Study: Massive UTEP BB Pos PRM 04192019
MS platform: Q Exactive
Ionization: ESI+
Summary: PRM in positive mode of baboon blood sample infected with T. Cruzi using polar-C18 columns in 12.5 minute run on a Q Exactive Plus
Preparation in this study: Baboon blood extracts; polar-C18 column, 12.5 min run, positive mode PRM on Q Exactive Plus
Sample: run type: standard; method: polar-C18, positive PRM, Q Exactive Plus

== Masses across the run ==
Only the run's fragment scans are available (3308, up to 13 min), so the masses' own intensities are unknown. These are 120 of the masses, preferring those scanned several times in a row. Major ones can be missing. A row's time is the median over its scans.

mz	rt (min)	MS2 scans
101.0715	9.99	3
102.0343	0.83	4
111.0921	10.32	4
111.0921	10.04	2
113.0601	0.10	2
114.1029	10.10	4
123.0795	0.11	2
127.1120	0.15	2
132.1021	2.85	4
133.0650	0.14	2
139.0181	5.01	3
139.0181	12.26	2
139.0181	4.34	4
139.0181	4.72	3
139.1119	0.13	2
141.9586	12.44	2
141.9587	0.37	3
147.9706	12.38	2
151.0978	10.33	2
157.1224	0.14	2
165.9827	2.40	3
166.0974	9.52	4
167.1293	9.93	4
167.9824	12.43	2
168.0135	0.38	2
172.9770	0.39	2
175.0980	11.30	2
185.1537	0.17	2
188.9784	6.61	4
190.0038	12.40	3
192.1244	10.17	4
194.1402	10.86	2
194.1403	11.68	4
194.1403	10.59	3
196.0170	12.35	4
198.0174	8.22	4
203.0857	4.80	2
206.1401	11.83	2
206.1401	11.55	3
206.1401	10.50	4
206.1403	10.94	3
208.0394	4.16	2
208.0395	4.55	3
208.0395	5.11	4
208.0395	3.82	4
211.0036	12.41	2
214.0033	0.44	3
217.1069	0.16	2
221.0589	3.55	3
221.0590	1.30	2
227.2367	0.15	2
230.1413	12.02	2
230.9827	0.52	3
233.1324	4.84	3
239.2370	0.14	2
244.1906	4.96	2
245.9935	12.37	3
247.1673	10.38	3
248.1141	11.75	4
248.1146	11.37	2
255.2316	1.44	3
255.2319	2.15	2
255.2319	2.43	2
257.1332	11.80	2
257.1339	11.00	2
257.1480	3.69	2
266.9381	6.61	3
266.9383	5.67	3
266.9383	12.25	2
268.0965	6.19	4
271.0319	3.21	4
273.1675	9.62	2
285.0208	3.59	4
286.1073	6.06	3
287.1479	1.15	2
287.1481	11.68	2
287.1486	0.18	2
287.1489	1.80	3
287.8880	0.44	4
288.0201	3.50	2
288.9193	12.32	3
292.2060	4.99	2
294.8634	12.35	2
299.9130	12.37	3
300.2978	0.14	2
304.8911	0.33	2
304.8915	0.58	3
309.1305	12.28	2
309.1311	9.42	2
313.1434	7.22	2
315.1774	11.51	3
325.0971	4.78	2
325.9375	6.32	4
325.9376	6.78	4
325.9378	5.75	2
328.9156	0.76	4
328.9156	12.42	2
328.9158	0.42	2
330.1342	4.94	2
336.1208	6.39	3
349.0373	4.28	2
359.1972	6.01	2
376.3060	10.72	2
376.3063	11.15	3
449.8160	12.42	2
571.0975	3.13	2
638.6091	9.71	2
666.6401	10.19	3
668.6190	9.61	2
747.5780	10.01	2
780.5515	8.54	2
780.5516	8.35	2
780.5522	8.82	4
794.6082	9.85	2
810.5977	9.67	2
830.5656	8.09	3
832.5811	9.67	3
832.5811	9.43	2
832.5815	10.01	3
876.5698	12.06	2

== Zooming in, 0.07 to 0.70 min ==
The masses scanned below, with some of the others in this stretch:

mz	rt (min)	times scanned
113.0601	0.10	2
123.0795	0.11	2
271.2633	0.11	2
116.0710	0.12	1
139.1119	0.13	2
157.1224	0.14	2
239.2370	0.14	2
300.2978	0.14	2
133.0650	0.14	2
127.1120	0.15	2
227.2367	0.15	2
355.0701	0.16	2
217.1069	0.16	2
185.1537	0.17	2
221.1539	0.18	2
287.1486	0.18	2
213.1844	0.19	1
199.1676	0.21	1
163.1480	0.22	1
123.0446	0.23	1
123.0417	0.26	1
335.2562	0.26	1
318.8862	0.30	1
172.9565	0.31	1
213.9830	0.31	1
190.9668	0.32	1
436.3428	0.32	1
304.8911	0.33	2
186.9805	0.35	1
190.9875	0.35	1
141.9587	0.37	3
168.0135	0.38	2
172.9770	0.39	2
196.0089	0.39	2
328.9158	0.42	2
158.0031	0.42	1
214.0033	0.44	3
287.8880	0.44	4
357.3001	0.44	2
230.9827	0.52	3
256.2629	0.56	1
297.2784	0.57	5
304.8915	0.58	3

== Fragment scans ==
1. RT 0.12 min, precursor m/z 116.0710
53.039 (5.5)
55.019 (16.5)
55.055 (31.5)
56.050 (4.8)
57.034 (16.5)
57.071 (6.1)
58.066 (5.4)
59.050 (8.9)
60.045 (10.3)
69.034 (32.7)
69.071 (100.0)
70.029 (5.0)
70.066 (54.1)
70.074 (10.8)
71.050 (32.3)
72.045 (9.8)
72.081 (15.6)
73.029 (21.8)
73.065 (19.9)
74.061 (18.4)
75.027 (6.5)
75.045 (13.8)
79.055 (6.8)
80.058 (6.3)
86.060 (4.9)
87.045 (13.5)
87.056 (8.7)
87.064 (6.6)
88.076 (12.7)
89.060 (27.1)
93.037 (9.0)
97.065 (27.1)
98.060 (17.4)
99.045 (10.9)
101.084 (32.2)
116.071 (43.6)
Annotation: C5H10NO2+; most likely C5H9NO2 as [M+H]+. No structure assigned. (p = 0.74).
Peak assignments:
m/z 53.039 C4H5+ (loss of CH5NO2)
m/z 55.019 C3H3O+ (loss of C2H7NO)
m/z 55.055 C4H7+ (loss of CH3NO2)
m/z 56.050 C3H6N+ (loss of C2H4O2)
m/z 57.034 C3H5O+ (loss of C2H5NO)
m/z 57.071 C4H9+ (loss of CHNO2)
m/z 58.066 C3H8N+ (loss of C2H2O2)
m/z 59.050 C3H7O+ (loss of C2H3NO)
m/z 60.045 C2H6NO+ (loss of C3H4O)
m/z 69.034 C4H5O+ (loss of CH5NO)
m/z 70.029 C3H4NO+ (loss of C2H6O)
m/z 70.066 C4H8N+ (loss of CH2O2)
m/z 71.050 C4H7O+ (loss of CH3NO)
m/z 72.045 C3H6NO+ (loss of C2H4O)
m/z 72.081 C4H10N+ (loss of CO2)
m/z 73.029 C3H5O2+ (loss of C2H5N)
m/z 73.065 C4H9O+ (loss of HNCO)
m/z 74.061 C3H8NO+ (loss of C2H2O)
m/z 75.045 C3H7O2+ (loss of C2H3N)
m/z 86.060 C4H8NO+ (loss of CH2O)
m/z 87.045 C4H7O2+ (loss of CH3N)
m/z 88.076 C4H10NO+ (loss of CO)
m/z 89.060 C4H9O2+ (loss of HCN)
m/z 98.060 C5H8NO+ (loss of H2O)
m/z 99.045 C5H7O2+ (loss of NH3)
m/z 116.071 C5H10NO2+ (precursor)

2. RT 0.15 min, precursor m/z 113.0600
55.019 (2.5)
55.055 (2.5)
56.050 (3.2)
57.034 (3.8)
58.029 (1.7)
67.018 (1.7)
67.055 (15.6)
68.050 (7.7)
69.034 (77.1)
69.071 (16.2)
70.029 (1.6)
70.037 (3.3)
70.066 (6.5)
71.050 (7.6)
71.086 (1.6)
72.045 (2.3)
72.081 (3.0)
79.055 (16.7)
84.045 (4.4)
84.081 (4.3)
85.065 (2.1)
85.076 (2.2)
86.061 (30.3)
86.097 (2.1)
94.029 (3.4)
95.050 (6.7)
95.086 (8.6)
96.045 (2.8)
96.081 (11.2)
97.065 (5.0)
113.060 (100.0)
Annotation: Ion formula probably C6H9O2+. (p = 0.89).
Peak assignments:
m/z 57.034 C3H5O+ (loss of C3H4O)
m/z 67.055 C5H7+ (loss of CH2O2)
m/z 69.034 C4H5O+ (loss of C2H4O)
m/z 69.071 C5H9+ (loss of CO2)
m/z 71.050 C4H7O+ (loss of C2H2O)
m/z 95.050 C6H7O+ (loss of H2O)
m/z 113.060 C6H9O2+ (precursor)

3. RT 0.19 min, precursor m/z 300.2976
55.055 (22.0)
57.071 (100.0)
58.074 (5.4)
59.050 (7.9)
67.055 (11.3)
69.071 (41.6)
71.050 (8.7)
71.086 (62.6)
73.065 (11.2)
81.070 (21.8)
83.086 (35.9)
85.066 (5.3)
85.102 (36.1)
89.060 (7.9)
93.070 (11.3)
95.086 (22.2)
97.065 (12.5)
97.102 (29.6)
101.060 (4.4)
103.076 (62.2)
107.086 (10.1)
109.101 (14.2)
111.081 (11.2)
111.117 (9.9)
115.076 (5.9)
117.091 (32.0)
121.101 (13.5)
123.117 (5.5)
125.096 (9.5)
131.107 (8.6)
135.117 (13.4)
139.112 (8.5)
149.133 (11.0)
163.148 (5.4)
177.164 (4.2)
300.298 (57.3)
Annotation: Ion formula probably C19H39O2+. What was isolated is the M+1 isotope of that ion. (p = 0.66)

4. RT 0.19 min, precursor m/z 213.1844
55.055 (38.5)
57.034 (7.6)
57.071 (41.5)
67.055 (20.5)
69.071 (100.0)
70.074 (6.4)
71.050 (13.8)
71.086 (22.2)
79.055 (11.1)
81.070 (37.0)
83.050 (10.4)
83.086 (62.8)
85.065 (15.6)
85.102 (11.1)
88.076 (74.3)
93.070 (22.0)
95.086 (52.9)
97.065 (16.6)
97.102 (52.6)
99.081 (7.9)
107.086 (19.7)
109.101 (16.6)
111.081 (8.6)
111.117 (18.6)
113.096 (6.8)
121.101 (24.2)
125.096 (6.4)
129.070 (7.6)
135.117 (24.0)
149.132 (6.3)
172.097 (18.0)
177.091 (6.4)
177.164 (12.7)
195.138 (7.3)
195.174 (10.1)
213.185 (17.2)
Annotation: The ion is C13H25O2+. (p = 0.99).
Peak assignments:
m/z 55.055 C4H7+ (loss of C9H18O2)
m/z 57.034 C3H5O+ (loss of C10H20O)
m/z 57.071 C4H9+ (loss of C9H16O2)
m/z 67.055 C5H7+ (loss of C8H18O2)
m/z 69.071 C5H9+ (loss of C8H16O2)
m/z 71.050 C4H7O+ (loss of C9H18O)
m/z 71.086 C5H11+ (loss of C8H14O2)
m/z 79.055 C6H7+
m/z 81.070 C6H9+ (loss of C7H16O2)
m/z 83.050 C5H7O+ (loss of C8H18O)
m/z 83.086 C6H11+ (loss of C7H14O2)
m/z 85.065 C5H9O+ (loss of C8H16O)
m/z 85.102 C6H13+ (loss of C7H12O2)
m/z 93.070 C7H9+
m/z 95.086 C7H11+ (loss of C6H14O2)
m/z 97.065 C6H9O+ (loss of C7H16O)
m/z 97.102 C7H13+ (loss of C6H12O2)
m/z 99.081 C6H11O+ (loss of C7H14O)
m/z 107.086 C8H11+
m/z 109.101 C8H13+ (loss of C5H12O2)
m/z 111.081 C7H11O+ (loss of C6H14O)
m/z 111.117 C8H15+ (loss of C5H10O2)
m/z 113.096 C7H13O+ (loss of C6H12O)
m/z 125.096 C8H13O+ (loss of C5H12O)
m/z 135.117 C10H15+
m/z 149.132 C11H17+
m/z 177.164 C13H21+ (loss of 2 H2O)
m/z 195.174 C13H23O+ (loss of H2O)
m/z 213.185 C13H25O2+ (precursor)

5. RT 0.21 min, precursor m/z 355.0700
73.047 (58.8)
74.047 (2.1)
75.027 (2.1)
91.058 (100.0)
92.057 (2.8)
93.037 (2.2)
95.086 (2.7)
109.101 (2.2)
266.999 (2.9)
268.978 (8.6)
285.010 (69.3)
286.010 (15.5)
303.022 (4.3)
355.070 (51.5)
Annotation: Reads as siloxane background ion. (p = 0.95)

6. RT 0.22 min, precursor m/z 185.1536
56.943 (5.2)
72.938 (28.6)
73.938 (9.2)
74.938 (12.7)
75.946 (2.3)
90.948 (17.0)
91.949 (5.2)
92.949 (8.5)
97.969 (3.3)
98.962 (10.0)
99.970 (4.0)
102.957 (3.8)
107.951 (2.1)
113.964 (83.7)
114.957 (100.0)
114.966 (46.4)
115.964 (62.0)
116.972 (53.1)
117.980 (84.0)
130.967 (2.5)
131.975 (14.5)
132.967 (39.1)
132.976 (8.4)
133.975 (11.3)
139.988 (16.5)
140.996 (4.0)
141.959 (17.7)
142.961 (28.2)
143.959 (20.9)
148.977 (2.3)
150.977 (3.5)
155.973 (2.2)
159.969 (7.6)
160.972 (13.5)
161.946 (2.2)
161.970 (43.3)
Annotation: C11H21O2+; most likely C11H20O2 as [M+H]+. No structure assigned. Much of the strong signal is not assigned to this ion.

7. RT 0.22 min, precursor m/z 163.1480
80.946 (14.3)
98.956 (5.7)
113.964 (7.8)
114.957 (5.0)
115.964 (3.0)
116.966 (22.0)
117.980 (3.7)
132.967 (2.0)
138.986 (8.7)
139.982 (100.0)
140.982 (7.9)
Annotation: Ion formula probably C12H19+. A better scan would help confirm this. Much of the strong signal is not assigned to this ion.

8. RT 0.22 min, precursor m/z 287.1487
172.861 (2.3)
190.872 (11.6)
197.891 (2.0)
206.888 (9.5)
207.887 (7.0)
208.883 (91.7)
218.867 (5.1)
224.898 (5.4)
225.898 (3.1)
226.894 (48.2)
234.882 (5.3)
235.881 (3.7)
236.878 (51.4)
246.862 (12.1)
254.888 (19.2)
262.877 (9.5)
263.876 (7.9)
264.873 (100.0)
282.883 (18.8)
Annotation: Ion formula probably C14H23O6+. Much of the strong signal is not assigned to this ion.

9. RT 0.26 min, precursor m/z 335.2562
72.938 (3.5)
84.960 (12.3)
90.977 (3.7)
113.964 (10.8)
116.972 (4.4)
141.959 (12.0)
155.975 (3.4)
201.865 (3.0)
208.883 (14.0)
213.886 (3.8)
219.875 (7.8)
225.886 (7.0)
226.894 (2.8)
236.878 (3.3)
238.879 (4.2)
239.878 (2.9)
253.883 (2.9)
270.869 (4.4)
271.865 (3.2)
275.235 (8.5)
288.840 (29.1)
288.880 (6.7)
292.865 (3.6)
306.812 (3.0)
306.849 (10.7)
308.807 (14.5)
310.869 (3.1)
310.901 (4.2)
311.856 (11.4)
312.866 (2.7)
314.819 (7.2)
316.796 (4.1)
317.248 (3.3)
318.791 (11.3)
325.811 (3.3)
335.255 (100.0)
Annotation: Neutral losses: H2O to 317.248, C2H4O2 to 275.235. No confident formula. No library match.

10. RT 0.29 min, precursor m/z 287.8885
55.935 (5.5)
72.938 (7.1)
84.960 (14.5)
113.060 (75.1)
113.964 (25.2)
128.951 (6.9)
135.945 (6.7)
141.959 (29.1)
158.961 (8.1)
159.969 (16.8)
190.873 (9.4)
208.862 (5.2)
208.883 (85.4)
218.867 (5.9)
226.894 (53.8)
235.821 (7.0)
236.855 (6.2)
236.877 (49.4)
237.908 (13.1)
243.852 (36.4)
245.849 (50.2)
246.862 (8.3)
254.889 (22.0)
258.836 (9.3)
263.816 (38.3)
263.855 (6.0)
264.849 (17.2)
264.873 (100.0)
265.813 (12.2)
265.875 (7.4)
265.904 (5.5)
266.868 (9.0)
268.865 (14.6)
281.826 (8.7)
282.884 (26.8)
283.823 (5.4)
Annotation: Reads as inorganic or metal-containing ion. (p = 0.65)

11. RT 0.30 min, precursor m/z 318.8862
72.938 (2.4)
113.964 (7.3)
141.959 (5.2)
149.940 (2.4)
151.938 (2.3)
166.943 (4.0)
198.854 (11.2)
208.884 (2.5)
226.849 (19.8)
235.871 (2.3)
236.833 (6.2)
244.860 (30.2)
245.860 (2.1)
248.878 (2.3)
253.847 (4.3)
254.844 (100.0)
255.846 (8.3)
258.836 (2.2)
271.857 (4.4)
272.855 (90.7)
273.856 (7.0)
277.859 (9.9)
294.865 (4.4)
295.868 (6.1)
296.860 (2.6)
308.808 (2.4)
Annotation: Reads as inorganic or metal-containing ion. (p = 0.80)

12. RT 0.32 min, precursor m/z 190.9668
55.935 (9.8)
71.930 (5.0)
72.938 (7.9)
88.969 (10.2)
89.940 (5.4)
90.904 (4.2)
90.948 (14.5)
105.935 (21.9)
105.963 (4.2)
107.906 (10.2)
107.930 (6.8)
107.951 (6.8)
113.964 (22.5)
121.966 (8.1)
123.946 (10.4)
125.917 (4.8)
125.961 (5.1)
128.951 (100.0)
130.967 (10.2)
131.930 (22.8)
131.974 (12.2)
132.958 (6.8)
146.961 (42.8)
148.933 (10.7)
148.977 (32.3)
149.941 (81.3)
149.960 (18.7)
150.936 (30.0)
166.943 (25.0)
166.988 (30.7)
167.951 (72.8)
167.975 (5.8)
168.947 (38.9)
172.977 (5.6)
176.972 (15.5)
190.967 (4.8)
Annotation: Reads as inorganic or metal-containing ion. (p = 0.80)

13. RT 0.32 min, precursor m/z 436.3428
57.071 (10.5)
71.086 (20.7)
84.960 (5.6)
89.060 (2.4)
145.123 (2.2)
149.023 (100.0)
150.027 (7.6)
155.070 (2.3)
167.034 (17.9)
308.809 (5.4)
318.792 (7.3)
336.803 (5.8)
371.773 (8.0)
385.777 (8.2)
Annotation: C26H46NO4+; most likely C26H42O4 as [M+NH4]+. No structure assigned. (p = 0.88).
Possible structures for C26H42O4 [M+NH4]+ (probability):
Dinonyl phthalate, CCCCCCCCCOC(=O)c1ccccc1C(=O)OCCCCCCCCC, p=0.11
Octyl decyl phthalate, CCCCCCCCCCOC(=O)c1ccccc1C(=O)OCCCCCCCC, p=0.05
1-O-heptyl 2-O-undecyl benzene-1,2-dicarboxylate, CCCCCCCCCCCOC(=O)c1ccccc1C(=O)OCCCCCCC, p=0.04
bis(2-ethylheptyl) benzene-1,2-dicarboxylate, CCCCCC(CC)COC(=O)c1ccccc1C(=O)OCC(CC)CCCCC, p=0.03
none of these, p=0.77
Peak assignments:
m/z 57.071 C4H9+
m/z 71.086 C5H11+
m/z 149.023 C8H5O3+
m/z 167.034 C8H7O4+

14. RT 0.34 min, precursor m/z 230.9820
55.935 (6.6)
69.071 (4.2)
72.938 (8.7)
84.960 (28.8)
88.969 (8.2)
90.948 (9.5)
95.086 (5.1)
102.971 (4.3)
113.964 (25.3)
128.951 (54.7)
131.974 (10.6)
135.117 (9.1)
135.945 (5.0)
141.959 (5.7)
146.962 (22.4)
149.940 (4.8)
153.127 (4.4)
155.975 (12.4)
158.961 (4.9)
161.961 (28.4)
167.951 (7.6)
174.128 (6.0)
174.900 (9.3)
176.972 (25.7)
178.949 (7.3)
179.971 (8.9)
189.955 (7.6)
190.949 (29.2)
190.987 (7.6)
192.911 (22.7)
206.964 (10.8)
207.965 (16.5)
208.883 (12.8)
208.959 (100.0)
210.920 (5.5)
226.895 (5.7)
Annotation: Reads as inorganic or metal-containing ion. (p = 0.80)

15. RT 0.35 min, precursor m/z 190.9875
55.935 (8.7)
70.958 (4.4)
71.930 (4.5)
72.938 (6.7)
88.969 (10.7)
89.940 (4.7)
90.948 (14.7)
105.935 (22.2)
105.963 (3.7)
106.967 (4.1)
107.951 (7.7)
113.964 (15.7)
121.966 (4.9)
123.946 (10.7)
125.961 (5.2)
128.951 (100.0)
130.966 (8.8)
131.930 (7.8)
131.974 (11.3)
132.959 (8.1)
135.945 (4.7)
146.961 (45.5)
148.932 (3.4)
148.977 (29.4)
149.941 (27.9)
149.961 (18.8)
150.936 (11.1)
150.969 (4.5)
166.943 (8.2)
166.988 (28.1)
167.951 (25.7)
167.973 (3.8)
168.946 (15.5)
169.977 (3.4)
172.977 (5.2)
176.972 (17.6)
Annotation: Reads as inorganic or metal-containing ion. (p = 0.80)

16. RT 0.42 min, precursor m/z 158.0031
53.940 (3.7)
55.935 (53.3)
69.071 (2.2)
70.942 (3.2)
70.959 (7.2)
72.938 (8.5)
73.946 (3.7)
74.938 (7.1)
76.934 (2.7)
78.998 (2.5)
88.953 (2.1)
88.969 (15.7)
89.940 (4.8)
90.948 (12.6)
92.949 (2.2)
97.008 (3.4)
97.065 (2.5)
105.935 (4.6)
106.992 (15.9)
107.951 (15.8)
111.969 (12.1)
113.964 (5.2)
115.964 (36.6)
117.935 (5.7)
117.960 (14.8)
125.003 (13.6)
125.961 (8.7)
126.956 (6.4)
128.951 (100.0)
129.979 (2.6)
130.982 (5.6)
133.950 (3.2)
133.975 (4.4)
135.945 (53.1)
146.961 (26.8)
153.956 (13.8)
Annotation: Reads as inorganic or metal-containing ion. (p = 0.80)

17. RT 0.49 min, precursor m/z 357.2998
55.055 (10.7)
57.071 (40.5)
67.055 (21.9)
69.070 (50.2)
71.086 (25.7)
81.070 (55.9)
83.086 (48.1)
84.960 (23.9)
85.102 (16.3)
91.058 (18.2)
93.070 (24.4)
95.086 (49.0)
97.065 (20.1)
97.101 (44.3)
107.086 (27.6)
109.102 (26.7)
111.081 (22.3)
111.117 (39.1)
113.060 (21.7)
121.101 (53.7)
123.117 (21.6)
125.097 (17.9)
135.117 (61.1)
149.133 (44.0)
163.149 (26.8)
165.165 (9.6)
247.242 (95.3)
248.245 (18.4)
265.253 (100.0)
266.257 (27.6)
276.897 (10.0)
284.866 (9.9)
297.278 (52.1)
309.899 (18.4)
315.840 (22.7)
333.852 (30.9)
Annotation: Tentatively methyl 12-acetyloxyoctadecanoate, CCCCCCC(CCCCCCCCCCC(=O)OC)OC(C)=O or a related isomer (C21H40O4, [M+H]+). (p = 0.51). Class: Fatty Acyls.
Peak assignments:
m/z 55.055 C4H7+
m/z 57.071 C4H9+
m/z 67.055 C5H7+
m/z 69.070 C5H9+
m/z 71.086 C5H11+
m/z 81.070 C6H9+
m/z 83.086 C6H11+
m/z 85.102 C6H13+
m/z 93.070 C7H9+
m/z 95.086 C7H11+
m/z 97.065 C6H9O+
m/z 97.101 C7H13+
m/z 107.086 C8H11+
m/z 109.102 C8H13+
m/z 111.081 C7H11O+
m/z 111.117 C8H15+
m/z 113.060 C6H9O2+
m/z 121.101 C9H13+
m/z 123.117 C9H15+
m/z 125.097 C8H13O+
m/z 135.117 C10H15+
m/z 149.133 C11H17+
m/z 163.149 C12H19+
m/z 165.165 C12H21+ (loss of C9H20O4)
m/z 247.242 C18H31+
m/z 265.253 C18H33O+ (loss of C3H8O3)
m/z 297.278 C19H37O2+ (loss of C2H4O2)

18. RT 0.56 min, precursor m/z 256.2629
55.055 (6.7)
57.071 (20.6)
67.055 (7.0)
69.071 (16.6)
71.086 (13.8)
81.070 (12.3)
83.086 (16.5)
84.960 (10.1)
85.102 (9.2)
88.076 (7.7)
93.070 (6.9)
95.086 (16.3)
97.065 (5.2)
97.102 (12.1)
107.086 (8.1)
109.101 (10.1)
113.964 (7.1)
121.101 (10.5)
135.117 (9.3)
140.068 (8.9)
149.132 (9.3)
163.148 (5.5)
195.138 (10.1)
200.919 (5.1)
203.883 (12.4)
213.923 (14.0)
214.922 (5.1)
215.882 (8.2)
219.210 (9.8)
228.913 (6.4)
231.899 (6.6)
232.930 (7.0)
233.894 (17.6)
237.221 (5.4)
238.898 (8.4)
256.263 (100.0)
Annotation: C16H34NO+; most likely C16H33NO as [M+H]+. No structure assigned. (p = 0.71).
Possible structures for C16H33NO [M+H]+ (probability):
Palmitamide, CCCCCCCCCCCCCCCC(N)=O, p=0.22
none of these, p=0.78
Peak assignments:
m/z 55.055 C4H7+
m/z 57.071 C4H9+ (loss of C12H25NO)
m/z 67.055 C5H7+
m/z 69.071 C5H9+ (loss of C11H25NO)
m/z 71.086 C5H11+ (loss of C11H23NO)
m/z 81.070 C6H9+
m/z 83.086 C6H11+ (loss of C10H23NO)
m/z 85.102 C6H13+ (loss of C10H21NO)
m/z 88.076 C4H10NO+ (loss of C12H24)
m/z 93.070 C7H9+
m/z 95.086 C7H11+
m/z 97.065 C6H9O+
m/z 97.102 C7H13+ (loss of C9H21NO)
m/z 107.086 C8H11+
m/z 109.101 C8H13+
m/z 121.101 C9H13+
m/z 135.117 C10H15+
m/z 256.263 C16H34NO+ (precursor)

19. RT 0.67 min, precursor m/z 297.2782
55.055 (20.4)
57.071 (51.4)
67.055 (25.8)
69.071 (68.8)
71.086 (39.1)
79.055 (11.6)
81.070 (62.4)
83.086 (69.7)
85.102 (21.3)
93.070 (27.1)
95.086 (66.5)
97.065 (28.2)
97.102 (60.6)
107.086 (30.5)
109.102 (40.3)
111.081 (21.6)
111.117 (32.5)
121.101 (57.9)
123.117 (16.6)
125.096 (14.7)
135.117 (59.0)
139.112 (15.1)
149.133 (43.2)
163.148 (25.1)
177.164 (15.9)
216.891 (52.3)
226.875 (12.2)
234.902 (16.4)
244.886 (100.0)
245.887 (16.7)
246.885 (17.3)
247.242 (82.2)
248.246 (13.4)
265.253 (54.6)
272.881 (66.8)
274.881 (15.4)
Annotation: The ion is C19H37O2+. (p = 0.93).
Peak assignments:
m/z 55.055 C4H7+
m/z 57.071 C4H9+
m/z 67.055 C5H7+
m/z 69.071 C5H9+
m/z 71.086 C5H11+
m/z 79.055 C6H7+
m/z 81.070 C6H9+
m/z 83.086 C6H11+
m/z 85.102 C6H13+
m/z 93.070 C7H9+
m/z 95.086 C7H11+
m/z 97.065 C6H9O+
m/z 97.102 C7H13+
m/z 107.086 C8H11+
m/z 109.102 C8H13+ (loss of C11H24O2)
m/z 111.081 C7H11O+ (loss of C12H26O)
m/z 111.117 C8H15+ (loss of C11H22O2)
m/z 121.101 C9H13+
m/z 123.117 C9H15+ (loss of C10H22O2)
m/z 125.096 C8H13O+ (loss of C11H24O)
m/z 135.117 C10H15+
m/z 139.112 C9H15O+ (loss of C10H22O)
m/z 149.133 C11H17+
m/z 163.148 C12H19+
m/z 247.242 C18H31+
m/z 265.253 C18H33O+ (loss of CH4O)

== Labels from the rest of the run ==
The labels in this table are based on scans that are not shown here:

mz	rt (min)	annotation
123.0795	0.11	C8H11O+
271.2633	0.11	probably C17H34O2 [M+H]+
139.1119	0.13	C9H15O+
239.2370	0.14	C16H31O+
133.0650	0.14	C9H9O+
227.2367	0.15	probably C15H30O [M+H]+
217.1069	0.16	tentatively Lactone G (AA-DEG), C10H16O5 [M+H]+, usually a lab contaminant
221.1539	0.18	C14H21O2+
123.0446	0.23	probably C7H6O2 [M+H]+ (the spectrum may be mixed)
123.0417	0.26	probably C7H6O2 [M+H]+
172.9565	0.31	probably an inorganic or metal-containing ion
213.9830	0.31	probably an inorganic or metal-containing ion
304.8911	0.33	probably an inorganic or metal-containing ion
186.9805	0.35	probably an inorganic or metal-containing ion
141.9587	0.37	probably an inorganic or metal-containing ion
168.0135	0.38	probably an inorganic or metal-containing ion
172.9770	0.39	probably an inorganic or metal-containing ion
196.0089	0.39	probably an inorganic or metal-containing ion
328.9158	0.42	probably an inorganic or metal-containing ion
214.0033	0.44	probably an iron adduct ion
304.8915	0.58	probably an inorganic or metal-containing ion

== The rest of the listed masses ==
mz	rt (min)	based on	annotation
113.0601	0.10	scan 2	tentatively C6H9O2+
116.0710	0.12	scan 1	probably C5H9NO2 [M+H]+
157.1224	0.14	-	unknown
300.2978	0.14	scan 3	perhaps an isotope peak of C19H39O2+
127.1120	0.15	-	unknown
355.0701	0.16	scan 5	probably a siloxane background ion
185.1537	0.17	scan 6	probably C11H20O2 [M+H]+ (the spectrum may be mixed)
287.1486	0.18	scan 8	tentatively C14H23O6+ (the spectrum may be mixed)
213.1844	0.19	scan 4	C13H25O2+
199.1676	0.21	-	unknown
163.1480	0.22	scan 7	tentatively C12H19+ (the spectrum may be mixed)
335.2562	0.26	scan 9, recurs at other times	unknown (perhaps background, or a peak's tail)
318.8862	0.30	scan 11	probably an inorganic or metal-containing ion
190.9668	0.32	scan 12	probably an inorganic or metal-containing ion
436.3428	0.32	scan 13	probably C26H42O4 [M+NH4]+
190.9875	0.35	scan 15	probably an inorganic or metal-containing ion
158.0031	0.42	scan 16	probably an inorganic or metal-containing ion
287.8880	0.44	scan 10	probably an inorganic or metal-containing ion
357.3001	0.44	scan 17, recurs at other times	tentatively methyl 12-acetyloxyoctadecanoate or an isomer, C21H40O4 [M+H]+ (perhaps background, or a peak's tail)
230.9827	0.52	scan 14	probably an inorganic or metal-containing ion
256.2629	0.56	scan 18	probably C16H33NO [M+H]+
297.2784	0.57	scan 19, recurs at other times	C19H37O2+ (perhaps background, or a peak's tail)